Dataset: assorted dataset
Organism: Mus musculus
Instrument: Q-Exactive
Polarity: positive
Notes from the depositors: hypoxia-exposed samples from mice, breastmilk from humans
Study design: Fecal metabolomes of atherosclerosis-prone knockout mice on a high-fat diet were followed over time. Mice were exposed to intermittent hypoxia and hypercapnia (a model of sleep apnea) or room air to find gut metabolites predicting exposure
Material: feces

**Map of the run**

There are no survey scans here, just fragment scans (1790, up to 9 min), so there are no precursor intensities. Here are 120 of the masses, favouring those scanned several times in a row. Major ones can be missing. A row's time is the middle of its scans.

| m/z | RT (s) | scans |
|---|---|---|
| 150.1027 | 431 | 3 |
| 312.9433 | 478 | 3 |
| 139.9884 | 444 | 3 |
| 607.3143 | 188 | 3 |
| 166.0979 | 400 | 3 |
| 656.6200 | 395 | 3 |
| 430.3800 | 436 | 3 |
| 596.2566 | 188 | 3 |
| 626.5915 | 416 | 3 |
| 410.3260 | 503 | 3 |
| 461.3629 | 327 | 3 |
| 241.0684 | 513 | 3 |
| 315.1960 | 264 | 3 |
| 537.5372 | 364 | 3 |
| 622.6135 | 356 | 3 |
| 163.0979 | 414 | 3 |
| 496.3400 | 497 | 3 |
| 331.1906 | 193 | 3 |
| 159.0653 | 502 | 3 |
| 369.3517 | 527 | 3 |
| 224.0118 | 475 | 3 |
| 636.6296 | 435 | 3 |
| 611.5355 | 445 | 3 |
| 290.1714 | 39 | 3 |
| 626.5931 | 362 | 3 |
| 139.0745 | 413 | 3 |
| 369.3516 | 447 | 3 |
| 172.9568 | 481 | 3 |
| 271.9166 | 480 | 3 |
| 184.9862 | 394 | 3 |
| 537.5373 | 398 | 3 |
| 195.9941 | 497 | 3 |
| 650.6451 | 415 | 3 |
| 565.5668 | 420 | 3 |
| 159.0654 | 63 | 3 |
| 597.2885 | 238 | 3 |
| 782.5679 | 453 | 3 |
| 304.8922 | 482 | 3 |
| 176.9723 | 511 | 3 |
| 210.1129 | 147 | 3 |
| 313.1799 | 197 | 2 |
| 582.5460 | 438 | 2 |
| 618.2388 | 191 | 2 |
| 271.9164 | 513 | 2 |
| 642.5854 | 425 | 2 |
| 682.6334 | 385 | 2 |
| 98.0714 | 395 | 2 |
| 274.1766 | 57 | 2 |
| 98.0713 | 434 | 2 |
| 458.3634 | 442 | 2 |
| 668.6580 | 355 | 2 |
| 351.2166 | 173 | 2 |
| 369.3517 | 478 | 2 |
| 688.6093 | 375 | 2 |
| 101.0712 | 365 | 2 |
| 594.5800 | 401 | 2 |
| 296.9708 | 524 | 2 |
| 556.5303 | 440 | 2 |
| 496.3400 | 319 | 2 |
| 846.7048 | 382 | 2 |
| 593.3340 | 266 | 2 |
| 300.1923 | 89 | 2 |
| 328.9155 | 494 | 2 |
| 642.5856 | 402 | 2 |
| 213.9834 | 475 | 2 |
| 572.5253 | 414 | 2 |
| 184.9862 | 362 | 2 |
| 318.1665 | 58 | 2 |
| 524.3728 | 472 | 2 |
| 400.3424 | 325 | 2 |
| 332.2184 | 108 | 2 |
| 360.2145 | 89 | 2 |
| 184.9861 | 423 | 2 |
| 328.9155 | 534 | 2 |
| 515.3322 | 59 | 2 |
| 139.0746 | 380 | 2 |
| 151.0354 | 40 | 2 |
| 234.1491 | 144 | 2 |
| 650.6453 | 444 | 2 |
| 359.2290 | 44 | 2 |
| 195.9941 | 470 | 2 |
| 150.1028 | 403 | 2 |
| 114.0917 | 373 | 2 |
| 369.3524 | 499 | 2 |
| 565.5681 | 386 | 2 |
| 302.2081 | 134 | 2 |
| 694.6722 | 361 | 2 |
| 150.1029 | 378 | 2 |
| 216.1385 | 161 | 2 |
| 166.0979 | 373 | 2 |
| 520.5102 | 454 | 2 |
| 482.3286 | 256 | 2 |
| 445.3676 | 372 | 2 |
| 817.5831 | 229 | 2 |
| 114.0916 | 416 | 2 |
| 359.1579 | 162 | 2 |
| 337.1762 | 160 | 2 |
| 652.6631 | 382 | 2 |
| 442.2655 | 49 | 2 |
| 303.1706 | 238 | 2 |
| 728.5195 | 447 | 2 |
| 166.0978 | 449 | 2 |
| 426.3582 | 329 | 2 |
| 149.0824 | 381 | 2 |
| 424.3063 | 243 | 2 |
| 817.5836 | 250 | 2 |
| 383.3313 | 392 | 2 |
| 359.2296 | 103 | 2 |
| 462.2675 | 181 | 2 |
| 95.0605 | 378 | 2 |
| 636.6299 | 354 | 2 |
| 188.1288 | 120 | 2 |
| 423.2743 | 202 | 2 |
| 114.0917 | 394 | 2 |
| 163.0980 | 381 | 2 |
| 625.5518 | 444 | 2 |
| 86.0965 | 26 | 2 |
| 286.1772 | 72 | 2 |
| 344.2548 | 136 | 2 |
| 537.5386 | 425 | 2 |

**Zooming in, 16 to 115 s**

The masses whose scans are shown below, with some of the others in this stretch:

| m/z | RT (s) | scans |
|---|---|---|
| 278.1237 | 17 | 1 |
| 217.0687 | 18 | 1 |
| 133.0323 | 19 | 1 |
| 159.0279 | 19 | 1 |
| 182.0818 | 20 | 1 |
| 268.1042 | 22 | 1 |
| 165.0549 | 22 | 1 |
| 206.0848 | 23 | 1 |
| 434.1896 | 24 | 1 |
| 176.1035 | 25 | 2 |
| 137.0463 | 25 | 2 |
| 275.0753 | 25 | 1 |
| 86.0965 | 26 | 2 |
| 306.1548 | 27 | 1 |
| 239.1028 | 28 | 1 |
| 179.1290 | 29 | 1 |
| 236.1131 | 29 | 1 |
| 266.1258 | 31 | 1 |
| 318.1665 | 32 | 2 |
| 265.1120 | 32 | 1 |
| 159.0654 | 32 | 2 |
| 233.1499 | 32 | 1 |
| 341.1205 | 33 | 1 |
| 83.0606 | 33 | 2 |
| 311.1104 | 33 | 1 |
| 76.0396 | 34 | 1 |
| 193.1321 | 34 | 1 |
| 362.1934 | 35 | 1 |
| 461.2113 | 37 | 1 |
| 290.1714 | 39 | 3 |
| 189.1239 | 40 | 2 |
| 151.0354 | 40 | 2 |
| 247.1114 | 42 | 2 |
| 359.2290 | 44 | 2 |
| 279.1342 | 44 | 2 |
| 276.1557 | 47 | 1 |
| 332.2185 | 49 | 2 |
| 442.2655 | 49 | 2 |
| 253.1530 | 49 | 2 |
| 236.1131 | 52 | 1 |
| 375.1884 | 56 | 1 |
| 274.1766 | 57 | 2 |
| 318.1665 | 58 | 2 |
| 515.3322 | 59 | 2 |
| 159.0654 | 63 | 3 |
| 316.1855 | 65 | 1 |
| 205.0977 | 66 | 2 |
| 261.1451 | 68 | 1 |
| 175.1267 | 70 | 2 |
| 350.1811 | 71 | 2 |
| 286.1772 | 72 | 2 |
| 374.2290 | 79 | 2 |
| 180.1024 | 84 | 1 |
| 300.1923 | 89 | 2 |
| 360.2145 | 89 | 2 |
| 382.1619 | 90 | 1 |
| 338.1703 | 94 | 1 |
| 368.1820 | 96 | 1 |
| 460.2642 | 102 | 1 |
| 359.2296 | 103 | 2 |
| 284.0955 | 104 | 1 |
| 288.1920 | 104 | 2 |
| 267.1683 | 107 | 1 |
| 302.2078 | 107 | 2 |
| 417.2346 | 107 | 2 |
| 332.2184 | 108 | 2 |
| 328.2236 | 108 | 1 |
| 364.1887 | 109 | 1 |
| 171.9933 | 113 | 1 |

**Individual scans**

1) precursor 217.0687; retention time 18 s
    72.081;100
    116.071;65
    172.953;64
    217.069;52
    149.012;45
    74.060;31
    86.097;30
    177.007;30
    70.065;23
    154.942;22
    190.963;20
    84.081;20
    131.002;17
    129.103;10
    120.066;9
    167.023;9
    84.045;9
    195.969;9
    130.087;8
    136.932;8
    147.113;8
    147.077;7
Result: By mass alone: 147.077 C5H11N2O3+, 84.045 C4H6NO+, 74.060 C3H8NO+, 70.065 C4H8N+. Possible markers: 70.065 (proline immonium).

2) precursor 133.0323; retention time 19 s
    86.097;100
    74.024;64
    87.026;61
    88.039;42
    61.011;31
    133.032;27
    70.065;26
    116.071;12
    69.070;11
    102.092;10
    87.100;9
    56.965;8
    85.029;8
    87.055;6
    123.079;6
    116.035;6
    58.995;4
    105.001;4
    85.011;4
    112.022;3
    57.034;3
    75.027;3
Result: Precursor loses CH2O2 to 87.026. By mass alone: 87.055 C3H7N2O+, 85.029 C4H5O2+, 69.070 C5H9+.

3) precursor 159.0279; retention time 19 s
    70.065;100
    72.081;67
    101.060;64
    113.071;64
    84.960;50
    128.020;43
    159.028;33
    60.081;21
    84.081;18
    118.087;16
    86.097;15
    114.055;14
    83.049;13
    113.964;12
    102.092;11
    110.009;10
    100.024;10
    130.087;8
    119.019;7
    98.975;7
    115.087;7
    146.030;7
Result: Best ion formula, uncertain: C5H4N4NaO+. This ion alone may not settle the call. Much of the strong signal is not assigned to this ion.

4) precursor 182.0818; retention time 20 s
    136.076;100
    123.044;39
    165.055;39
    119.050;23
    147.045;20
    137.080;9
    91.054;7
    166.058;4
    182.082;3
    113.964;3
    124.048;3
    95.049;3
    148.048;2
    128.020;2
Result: Tyrosine, C9H11NO3, [M+H]+, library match (level 2). SMILES NC(Cc1ccc(O)cc1)C(=O)O.
Peak formulas, by exact mass:
  91.054 C7H7+ (C2H5NO3 lost)
  95.049 C6H7O+ (C3H5NO2 lost)
  119.050 C8H7O+ (CH5NO2 lost)
  123.044 C7H7O2+ (C2H5NO lost)
  136.076 C8H10NO+ (CH2O2 lost)
  147.045 C9H7O2+ (H2O + NH3 lost)
  165.055 C9H9O3+ (NH3 lost)
  182.082 C9H12NO3+ (precursor)

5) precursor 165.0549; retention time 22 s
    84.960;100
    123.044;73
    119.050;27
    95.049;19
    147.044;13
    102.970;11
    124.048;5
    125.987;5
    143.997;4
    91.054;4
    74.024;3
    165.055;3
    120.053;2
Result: Elutes with scan 4, and the two masses fit one molecule, C9H11NO3, as [M+H]+ there and [M+H-NH3]+ here. So this ion is probably C9H9O3+.
Peak formulas, by exact mass:
  95.049 C6H7O+ (C3H2O2 lost)
  119.050 C8H7O+ (CH2O2 lost)
  123.044 C7H7O2+ (C2H2O lost)
  147.044 C9H7O2+ (H2O lost)
  165.055 C9H9O3+ (precursor)

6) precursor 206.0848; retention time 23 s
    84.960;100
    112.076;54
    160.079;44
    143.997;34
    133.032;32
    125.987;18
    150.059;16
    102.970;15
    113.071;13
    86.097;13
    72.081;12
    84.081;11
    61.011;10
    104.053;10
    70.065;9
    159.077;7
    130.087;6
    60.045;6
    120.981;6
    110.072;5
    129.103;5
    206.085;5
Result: Best ion formula, uncertain: C8H16NO3S+.
Peak formulas, by exact mass:
  60.045 C2H6NO+
  61.011 C2H5S+
  70.065 C4H8N+
  72.081 C4H10N+
  84.081 C5H10N+
  86.097 C5H12N+
  104.053 C4H10NS+
  112.076 C6H10NO+ (C2H6O2S lost)
  130.087 C6H12NO2+ (C2H4OS lost)
  133.032 C5H9O2S+ (C3H7NO lost)
  150.059 C5H12NO2S+ (C3H4O lost)
  160.079 C7H14NOS+ (CH2O2 lost)
  206.085 C8H16NO3S+ (precursor)

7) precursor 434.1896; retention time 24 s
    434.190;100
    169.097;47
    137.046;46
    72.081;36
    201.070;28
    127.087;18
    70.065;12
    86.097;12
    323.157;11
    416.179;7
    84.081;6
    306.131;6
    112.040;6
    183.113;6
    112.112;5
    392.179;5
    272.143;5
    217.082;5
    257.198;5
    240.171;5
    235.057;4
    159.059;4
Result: Ion C17H32N5O4S2+, likely [M+H]+ of C17H31N5O4S2; structure open. A better scan would help confirm this.
Peak formulas, by exact mass:
  70.065 C4H8N+
  72.081 C4H10N+
  84.081 C5H10N+
  86.097 C5H12N+
  112.040 C5H6NO2+
  112.112 C7H14N+
  127.087 C6H11N2O+
  159.059 C6H11N2OS+
  169.097 C8H13N2O2+
  183.113 C9H15N2O2+
  235.057 C8H15N2O2S2+
  240.171 C12H22N3O2+
  257.198 C12H25N4O2+
  272.143 C12H22N3O2S+
  306.131 C12H24N3O2S2+
  323.157 C12H27N4O2S2+
  392.179 C15H30N5O3S2+ (C2H2O lost)
  416.179 C17H30N5O3S2+ (H2O lost)
  434.190 C17H32N5O4S2+ (precursor)

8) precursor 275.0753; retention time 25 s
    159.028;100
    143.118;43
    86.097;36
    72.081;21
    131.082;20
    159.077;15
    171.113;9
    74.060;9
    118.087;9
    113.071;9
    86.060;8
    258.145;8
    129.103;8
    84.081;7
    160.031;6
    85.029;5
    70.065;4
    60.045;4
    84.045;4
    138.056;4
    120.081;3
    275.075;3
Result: [M+Na]+ of C10H12N4O4, probably Deoxyinosine, O=c1[nH]cnc2c1ncn2C1CC(O)C(CO)O1.
Structure candidates for C10H12N4O4 [M+Na]+, most likely first:
  Deoxyinosine, O=c1[nH]cnc2c1ncn2C1CC(O)C(CO)O1, p=0.72
  something else, p=0.28
Peak formulas, by exact mass:
  70.065 C4H8N+
  72.081 C4H10N+
  74.060 C3H8NO+
  84.081 C5H10N+
  85.029 C4H5O2+
  86.060 C4H8NO+
  113.071 C5H9N2O+
  159.028 C5H4N4NaO+
  159.077 C6H11N2O3+
  275.075 C10H12N4NaO4+ (precursor)

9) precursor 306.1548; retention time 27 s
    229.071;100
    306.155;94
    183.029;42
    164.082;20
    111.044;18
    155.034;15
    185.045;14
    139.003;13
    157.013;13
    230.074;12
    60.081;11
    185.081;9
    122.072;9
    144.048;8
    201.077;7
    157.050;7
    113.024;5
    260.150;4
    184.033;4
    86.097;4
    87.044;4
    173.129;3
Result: Best ion formula, uncertain: C13H24NO7+.
Peak formulas, by exact mass:
  60.081 C3H10N+
  111.044 C6H7O2+
  113.024 C5H5O3+
  155.034 C7H7O4+
  157.013 C6H5O5+
  157.050 C7H9O4+
  185.081 C9H13O4+
  201.077 C9H13O5+
  229.071 C10H13O6+
  260.150 C12H22NO5+ (CH2O2 lost)
  306.155 C13H24NO7+ (precursor)

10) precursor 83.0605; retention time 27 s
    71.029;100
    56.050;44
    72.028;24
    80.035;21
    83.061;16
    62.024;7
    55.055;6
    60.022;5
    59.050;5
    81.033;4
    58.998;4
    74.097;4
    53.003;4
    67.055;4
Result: Ion formula C4H7N2+; adduct and structure open. A better scan would help confirm this. Much of the strong signal is not assigned to this ion.

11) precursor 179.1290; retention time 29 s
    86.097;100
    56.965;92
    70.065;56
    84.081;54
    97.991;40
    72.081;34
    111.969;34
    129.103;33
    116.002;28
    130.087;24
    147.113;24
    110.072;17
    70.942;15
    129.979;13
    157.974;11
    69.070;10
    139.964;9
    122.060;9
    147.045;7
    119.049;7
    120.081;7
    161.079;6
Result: By mass alone: 122.060 C7H8NO+, 120.081 C8H10N+, 110.072 C5H8N3+, 84.081 C5H10N+, 72.081 C4H10N+, 70.065 C4H8N+. Possible markers: 110.072 (histidine immonium), 84.081 (lysine or pipecolate immonium), 70.065 (proline immonium).

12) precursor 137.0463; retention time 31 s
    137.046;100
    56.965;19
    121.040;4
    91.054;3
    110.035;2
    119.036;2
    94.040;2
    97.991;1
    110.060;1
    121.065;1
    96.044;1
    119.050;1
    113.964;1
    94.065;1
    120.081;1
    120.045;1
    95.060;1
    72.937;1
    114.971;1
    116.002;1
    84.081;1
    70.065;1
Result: Best ion formula, uncertain: C5H5N4O+.

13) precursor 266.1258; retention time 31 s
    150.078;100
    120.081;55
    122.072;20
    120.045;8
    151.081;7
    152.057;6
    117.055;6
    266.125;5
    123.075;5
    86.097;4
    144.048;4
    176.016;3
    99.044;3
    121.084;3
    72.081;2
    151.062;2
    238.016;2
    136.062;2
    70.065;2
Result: Best ion formula, uncertain: C11H16N5O3+.
Peak formulas, by exact mass:
  86.097 C5H12N+
  117.055 C5H9O3+
  120.045 C7H6NO+
  120.081 C8H10N+
  122.072 C6H8N3+
  150.078 C6H8N5+
  152.057 C5H6N5O+
  266.125 C11H16N5O3+ (precursor)

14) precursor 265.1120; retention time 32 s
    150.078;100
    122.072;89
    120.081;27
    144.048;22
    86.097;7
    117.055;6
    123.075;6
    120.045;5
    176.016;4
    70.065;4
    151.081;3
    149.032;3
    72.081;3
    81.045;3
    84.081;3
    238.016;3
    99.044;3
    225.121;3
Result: Ion formula C12H17N4OS+; adduct and structure open.
Peak formulas, by exact mass:
  86.097 C5H12N+
  120.045 C7H6NO+
  120.081 C8H10N+
  122.072 C6H8N3+
  144.048 C6H10NOS+
  176.016 C9H6NOS+ (C3H11N3 lost)

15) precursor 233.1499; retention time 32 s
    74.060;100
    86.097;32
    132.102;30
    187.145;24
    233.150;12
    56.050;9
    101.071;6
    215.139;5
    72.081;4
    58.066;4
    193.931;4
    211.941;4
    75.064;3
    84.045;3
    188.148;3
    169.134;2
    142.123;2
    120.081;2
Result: Ion C10H21N2O4+, likely [M+H]+ of C10H20N2O4; structure open.
Peak formulas, by exact mass:
  56.050 C3H6N+
  58.066 C3H8N+
  72.081 C4H10N+
  74.060 C3H8NO+
  86.097 C5H12N+
  101.071 C4H9N2O+
  132.102 C6H14NO2+
  187.145 C9H19N2O2+ (CH2O2 lost)
  215.139 C10H19N2O3+ (H2O lost)
  233.150 C10H21N2O4+ (precursor)

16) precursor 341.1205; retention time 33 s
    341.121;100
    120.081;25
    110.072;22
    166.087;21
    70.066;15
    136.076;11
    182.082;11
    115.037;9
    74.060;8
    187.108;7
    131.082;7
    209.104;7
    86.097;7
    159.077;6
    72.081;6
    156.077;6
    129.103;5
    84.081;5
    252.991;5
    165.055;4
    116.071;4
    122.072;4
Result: By mass alone: 159.077 C6H11N2O3+, 156.077 C6H10N3O2+, 136.076 C8H10NO+, 131.082 C5H11N2O2+, 129.103 C6H13N2O+, 122.072 C6H8N3+, 120.081 C8H10N+, 116.071 C5H10NO2+, 110.072 C5H8N3+, 86.097 C5H12N+, 84.081 C5H10N+, 74.060 C3H8NO+, 72.081 C4H10N+, 70.066 C4H8N+. Possible markers: 136.076 (tyrosine immonium), 120.081 (phenylalanine immonium), 110.072 (histidine immonium). Formula candidates: C12H17N6O6+ 0.46.

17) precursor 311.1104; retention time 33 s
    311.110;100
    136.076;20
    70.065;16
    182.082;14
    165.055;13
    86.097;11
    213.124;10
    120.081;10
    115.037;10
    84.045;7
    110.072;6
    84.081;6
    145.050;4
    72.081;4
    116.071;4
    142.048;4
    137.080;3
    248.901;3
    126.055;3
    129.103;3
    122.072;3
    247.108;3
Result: By mass alone: 145.050 C6H9O4+, 136.076 C8H10NO+, 129.103 C6H13N2O+, 126.055 C6H8NO2+, 122.072 C6H8N3+, 120.081 C8H10N+, 116.071 C5H10NO2+, 110.072 C5H8N3+, 86.097 C5H12N+, 84.081 C5H10N+, 84.045 C4H6NO+, 72.081 C4H10N+, 70.065 C4H8N+. Possible markers: 136.076 (tyrosine immonium), 120.081 (phenylalanine immonium), 110.072 (histidine immonium). Formula candidates: C11H15N6O5+ 0.47.

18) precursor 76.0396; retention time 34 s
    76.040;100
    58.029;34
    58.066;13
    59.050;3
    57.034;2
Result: [M+H]+ of C2H5NO2; best candidate, uncertain: Glycine, NCC(=O)O. A better scan would help confirm this.
Structure candidates for C2H5NO2 [M+H]+, most likely first:
  Glycine, NCC(=O)O, p=0.69
  2-hydroxyacetamide, NC(=O)CO, p=0.06
  Acetohydroxamic acid, CC(=O)NO, p=0.05
  something else, p=0.20
Peak formulas, by exact mass:
  58.029 C2H4NO+ (H2O lost)
  76.040 C2H6NO2+ (precursor)

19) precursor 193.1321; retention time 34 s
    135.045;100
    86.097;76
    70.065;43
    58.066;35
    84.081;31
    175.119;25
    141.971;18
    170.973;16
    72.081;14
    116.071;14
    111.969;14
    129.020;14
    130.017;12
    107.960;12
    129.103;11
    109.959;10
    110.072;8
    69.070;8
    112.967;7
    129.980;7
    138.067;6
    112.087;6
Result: Best ion formula, uncertain: C9H18N2NaO+. This ion alone may not settle the call.

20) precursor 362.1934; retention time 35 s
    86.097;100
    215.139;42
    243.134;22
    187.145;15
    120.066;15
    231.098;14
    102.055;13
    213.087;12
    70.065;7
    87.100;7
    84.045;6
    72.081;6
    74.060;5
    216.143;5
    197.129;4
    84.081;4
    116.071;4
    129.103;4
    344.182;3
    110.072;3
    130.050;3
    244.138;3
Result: Ion C15H28N3O7+, likely [M+H]+ of C15H27N3O7; structure open.
Structure candidates for C15H27N3O7 [M+H]+, most likely first:
  Leu-Glu-Thr, CC(C)CC(N)C(=O)NC(CCC(=O)O)C(=O)NC(C(=O)O)C(C)O, p=0.09
  Ile-Glu-Thr, CCC(C)C(N)C(=O)NC(CCC(=O)O)C(=O)NC(C(=O)O)C(C)O, p=0.05
  Leu-Thr-Glu, CC(C)CC(N)C(=O)NC(C(=O)NC(CCC(=O)O)C(=O)O)C(C)O, p=0.04
  something else, p=0.82
Peak formulas, by exact mass:
  70.065 C4H8N+
  72.081 C4H10N+
  74.060 C3H8NO+
  84.045 C4H6NO+
  86.097 C5H12N+
  102.055 C4H8NO2+
  120.066 C4H10NO3+
  187.145 C9H19N2O2+
  213.087 C9H13N2O4+
  215.139 C10H19N2O3+
  231.098 C9H15N2O5+
  243.134 C11H19N2O4+

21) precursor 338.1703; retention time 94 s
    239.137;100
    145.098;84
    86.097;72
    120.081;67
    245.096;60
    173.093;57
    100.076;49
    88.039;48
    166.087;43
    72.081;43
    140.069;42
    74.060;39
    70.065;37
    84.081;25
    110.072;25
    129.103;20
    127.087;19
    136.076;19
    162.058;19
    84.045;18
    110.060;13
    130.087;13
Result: Ion formula C16H24N3O5+; adduct and structure open.
Peak formulas, by exact mass:
  70.065 C4H8N+
  72.081 C4H10N+
  74.060 C3H8NO+
  84.045 C4H6NO+
  84.081 C5H10N+
  86.097 C5H12N+
  88.039 C3H6NO2+
  100.076 C5H10NO+
  110.060 C6H8NO+
  110.072 C5H8N3+
  120.081 C8H10N+
  127.087 C6H11N2O+
  129.103 C6H13N2O+
  130.087 C6H12NO2+
  136.076 C8H10NO+
  145.098 C6H13N2O2+
  166.087 C9H12NO2+
  173.093 C7H13N2O3+

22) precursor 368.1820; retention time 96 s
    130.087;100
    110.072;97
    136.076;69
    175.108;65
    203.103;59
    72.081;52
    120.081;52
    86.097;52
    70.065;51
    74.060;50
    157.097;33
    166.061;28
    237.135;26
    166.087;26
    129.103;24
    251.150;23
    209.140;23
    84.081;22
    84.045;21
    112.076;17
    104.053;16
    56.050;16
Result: Tentatively Thr-Thr-Phe, CC(O)C(N)C(=O)NC(C(=O)NC(Cc1ccccc1)C(=O)O)C(C)O or a related isomer (C17H25N3O6, [M+H]+).
Peak formulas, by exact mass:
  56.050 C3H6N+
  70.065 C4H8N+
  72.081 C4H10N+
  74.060 C3H8NO+
  84.045 C4H6NO+
  84.081 C5H10N+
  86.097 C5H12N+
  110.072 C5H8N3+
  120.081 C8H10N+
  129.103 C6H13N2O+
  130.087 C6H12NO2+
  136.076 C8H10NO+
  157.097 C7H13N2O2+
  166.061 C7H8N3O2+
  166.087 C9H12NO2+
  175.108 C7H15N2O3+
  203.103 C8H15N2O4+
  237.135 C10H21O6+
  251.150 C11H23O6+

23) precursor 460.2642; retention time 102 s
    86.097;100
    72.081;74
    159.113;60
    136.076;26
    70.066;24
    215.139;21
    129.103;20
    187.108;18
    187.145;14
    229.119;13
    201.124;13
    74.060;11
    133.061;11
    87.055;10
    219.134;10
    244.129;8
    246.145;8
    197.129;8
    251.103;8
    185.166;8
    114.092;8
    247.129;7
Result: By mass alone: 159.113 C7H15N2O2+, 136.076 C8H10NO+, 129.103 C6H13N2O+, 114.092 C6H12NO+, 87.055 C3H7N2O+, 86.097 C5H12N+, 74.060 C3H8NO+, 72.081 C4H10N+, 70.066 C4H8N+. Possible markers: 136.076 (tyrosine immonium), 86.097 (leucine or isoleucine immonium), 70.066 (proline immonium).

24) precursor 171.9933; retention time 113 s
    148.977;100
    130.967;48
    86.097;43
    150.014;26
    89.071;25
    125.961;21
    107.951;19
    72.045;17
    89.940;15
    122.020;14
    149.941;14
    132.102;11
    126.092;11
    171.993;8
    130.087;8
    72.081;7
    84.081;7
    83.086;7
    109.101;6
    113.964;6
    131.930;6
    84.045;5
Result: Reads as inorganic or metal-containing ion.

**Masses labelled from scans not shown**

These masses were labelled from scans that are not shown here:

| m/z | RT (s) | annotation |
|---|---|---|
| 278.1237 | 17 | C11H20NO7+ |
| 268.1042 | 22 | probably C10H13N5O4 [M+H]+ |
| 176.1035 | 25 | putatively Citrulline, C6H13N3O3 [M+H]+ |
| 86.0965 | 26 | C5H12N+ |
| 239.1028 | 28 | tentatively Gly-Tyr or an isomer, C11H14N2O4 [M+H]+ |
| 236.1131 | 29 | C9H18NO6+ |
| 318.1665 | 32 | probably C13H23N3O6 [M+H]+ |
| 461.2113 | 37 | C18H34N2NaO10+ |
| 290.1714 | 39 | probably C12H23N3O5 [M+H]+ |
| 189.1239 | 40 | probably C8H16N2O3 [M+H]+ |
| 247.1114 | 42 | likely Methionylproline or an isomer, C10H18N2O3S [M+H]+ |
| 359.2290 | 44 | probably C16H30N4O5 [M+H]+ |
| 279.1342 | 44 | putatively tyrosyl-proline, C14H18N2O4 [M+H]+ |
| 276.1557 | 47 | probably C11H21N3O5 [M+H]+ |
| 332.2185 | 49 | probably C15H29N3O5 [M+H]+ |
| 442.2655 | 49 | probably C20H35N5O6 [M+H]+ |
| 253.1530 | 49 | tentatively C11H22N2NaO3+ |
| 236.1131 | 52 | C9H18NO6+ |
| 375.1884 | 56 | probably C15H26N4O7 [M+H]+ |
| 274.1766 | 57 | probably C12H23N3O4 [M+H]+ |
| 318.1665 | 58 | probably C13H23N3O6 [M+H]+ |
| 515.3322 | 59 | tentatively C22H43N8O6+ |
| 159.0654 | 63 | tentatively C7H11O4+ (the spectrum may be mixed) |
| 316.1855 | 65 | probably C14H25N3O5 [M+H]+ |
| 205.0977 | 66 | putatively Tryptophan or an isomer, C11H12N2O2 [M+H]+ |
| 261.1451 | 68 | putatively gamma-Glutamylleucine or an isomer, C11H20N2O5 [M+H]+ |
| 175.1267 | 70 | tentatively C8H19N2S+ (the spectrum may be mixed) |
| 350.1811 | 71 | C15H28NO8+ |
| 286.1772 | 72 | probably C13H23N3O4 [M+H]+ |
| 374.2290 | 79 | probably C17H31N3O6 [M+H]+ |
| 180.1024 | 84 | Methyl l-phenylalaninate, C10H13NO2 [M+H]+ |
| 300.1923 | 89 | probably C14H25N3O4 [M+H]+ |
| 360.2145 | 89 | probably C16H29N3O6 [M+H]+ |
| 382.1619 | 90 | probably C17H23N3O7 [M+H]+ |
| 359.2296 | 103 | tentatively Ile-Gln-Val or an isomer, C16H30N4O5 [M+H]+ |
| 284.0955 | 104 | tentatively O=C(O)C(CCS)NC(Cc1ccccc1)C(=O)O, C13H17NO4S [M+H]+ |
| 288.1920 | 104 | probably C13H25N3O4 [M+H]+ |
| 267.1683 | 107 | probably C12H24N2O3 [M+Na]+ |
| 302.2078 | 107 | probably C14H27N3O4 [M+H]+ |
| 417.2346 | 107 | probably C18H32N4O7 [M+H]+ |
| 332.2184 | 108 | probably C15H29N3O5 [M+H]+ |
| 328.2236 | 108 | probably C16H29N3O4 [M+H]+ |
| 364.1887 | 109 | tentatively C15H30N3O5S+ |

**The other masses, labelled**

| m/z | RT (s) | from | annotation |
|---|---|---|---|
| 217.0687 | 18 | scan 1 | unassigned |
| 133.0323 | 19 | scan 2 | unassigned |
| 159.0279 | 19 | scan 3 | tentatively C5H4N4NaO+ (the spectrum may be mixed) |
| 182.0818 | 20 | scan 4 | putatively Tyrosine, C9H11NO3 [M+H]+ |
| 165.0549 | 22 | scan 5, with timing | probably [M+H-NH3]+ of the molecule that gives 182.0818 (putatively Tyrosine) |
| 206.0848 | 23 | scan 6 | tentatively C8H16NO3S+ |
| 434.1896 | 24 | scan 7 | probably C17H31N5O4S2 [M+H]+ |
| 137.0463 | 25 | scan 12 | tentatively C5H5N4O+ |
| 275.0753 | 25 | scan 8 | likely Deoxyinosine, C10H12N4O4 [M+Na]+ |
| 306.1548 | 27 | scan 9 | tentatively C13H24NO7+ |
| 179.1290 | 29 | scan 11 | unassigned |
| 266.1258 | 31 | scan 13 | tentatively C11H16N5O3+ |
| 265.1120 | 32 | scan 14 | C12H17N4OS+ |
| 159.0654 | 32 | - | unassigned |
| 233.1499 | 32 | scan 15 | probably C10H20N2O4 [M+H]+ |
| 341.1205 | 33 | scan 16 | unassigned |
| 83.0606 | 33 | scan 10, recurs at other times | probably C4H7N2+ (the spectrum may be mixed) (perhaps background, or a peak's tail) |
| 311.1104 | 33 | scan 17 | unassigned |
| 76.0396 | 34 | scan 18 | tentatively Glycine, C2H5NO2 [M+H]+ |
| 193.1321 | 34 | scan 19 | tentatively C9H18N2NaO+ |
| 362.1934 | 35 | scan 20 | probably C15H27N3O7 [M+H]+ |
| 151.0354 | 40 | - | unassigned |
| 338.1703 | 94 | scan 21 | C16H24N3O5+ |
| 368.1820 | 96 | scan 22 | tentatively Thr-Thr-Phe or an isomer, C17H25N3O6 [M+H]+ |
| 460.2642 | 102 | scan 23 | unassigned |
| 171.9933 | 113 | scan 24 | probably an inorganic or metal-containing ion |

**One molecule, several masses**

- At 20 s, 2 masses probably come from one molecule, putatively Tyrosine (C9H11NO3): 182.0818 [M+H]+ and 165.0549 [M+H-NH3]+.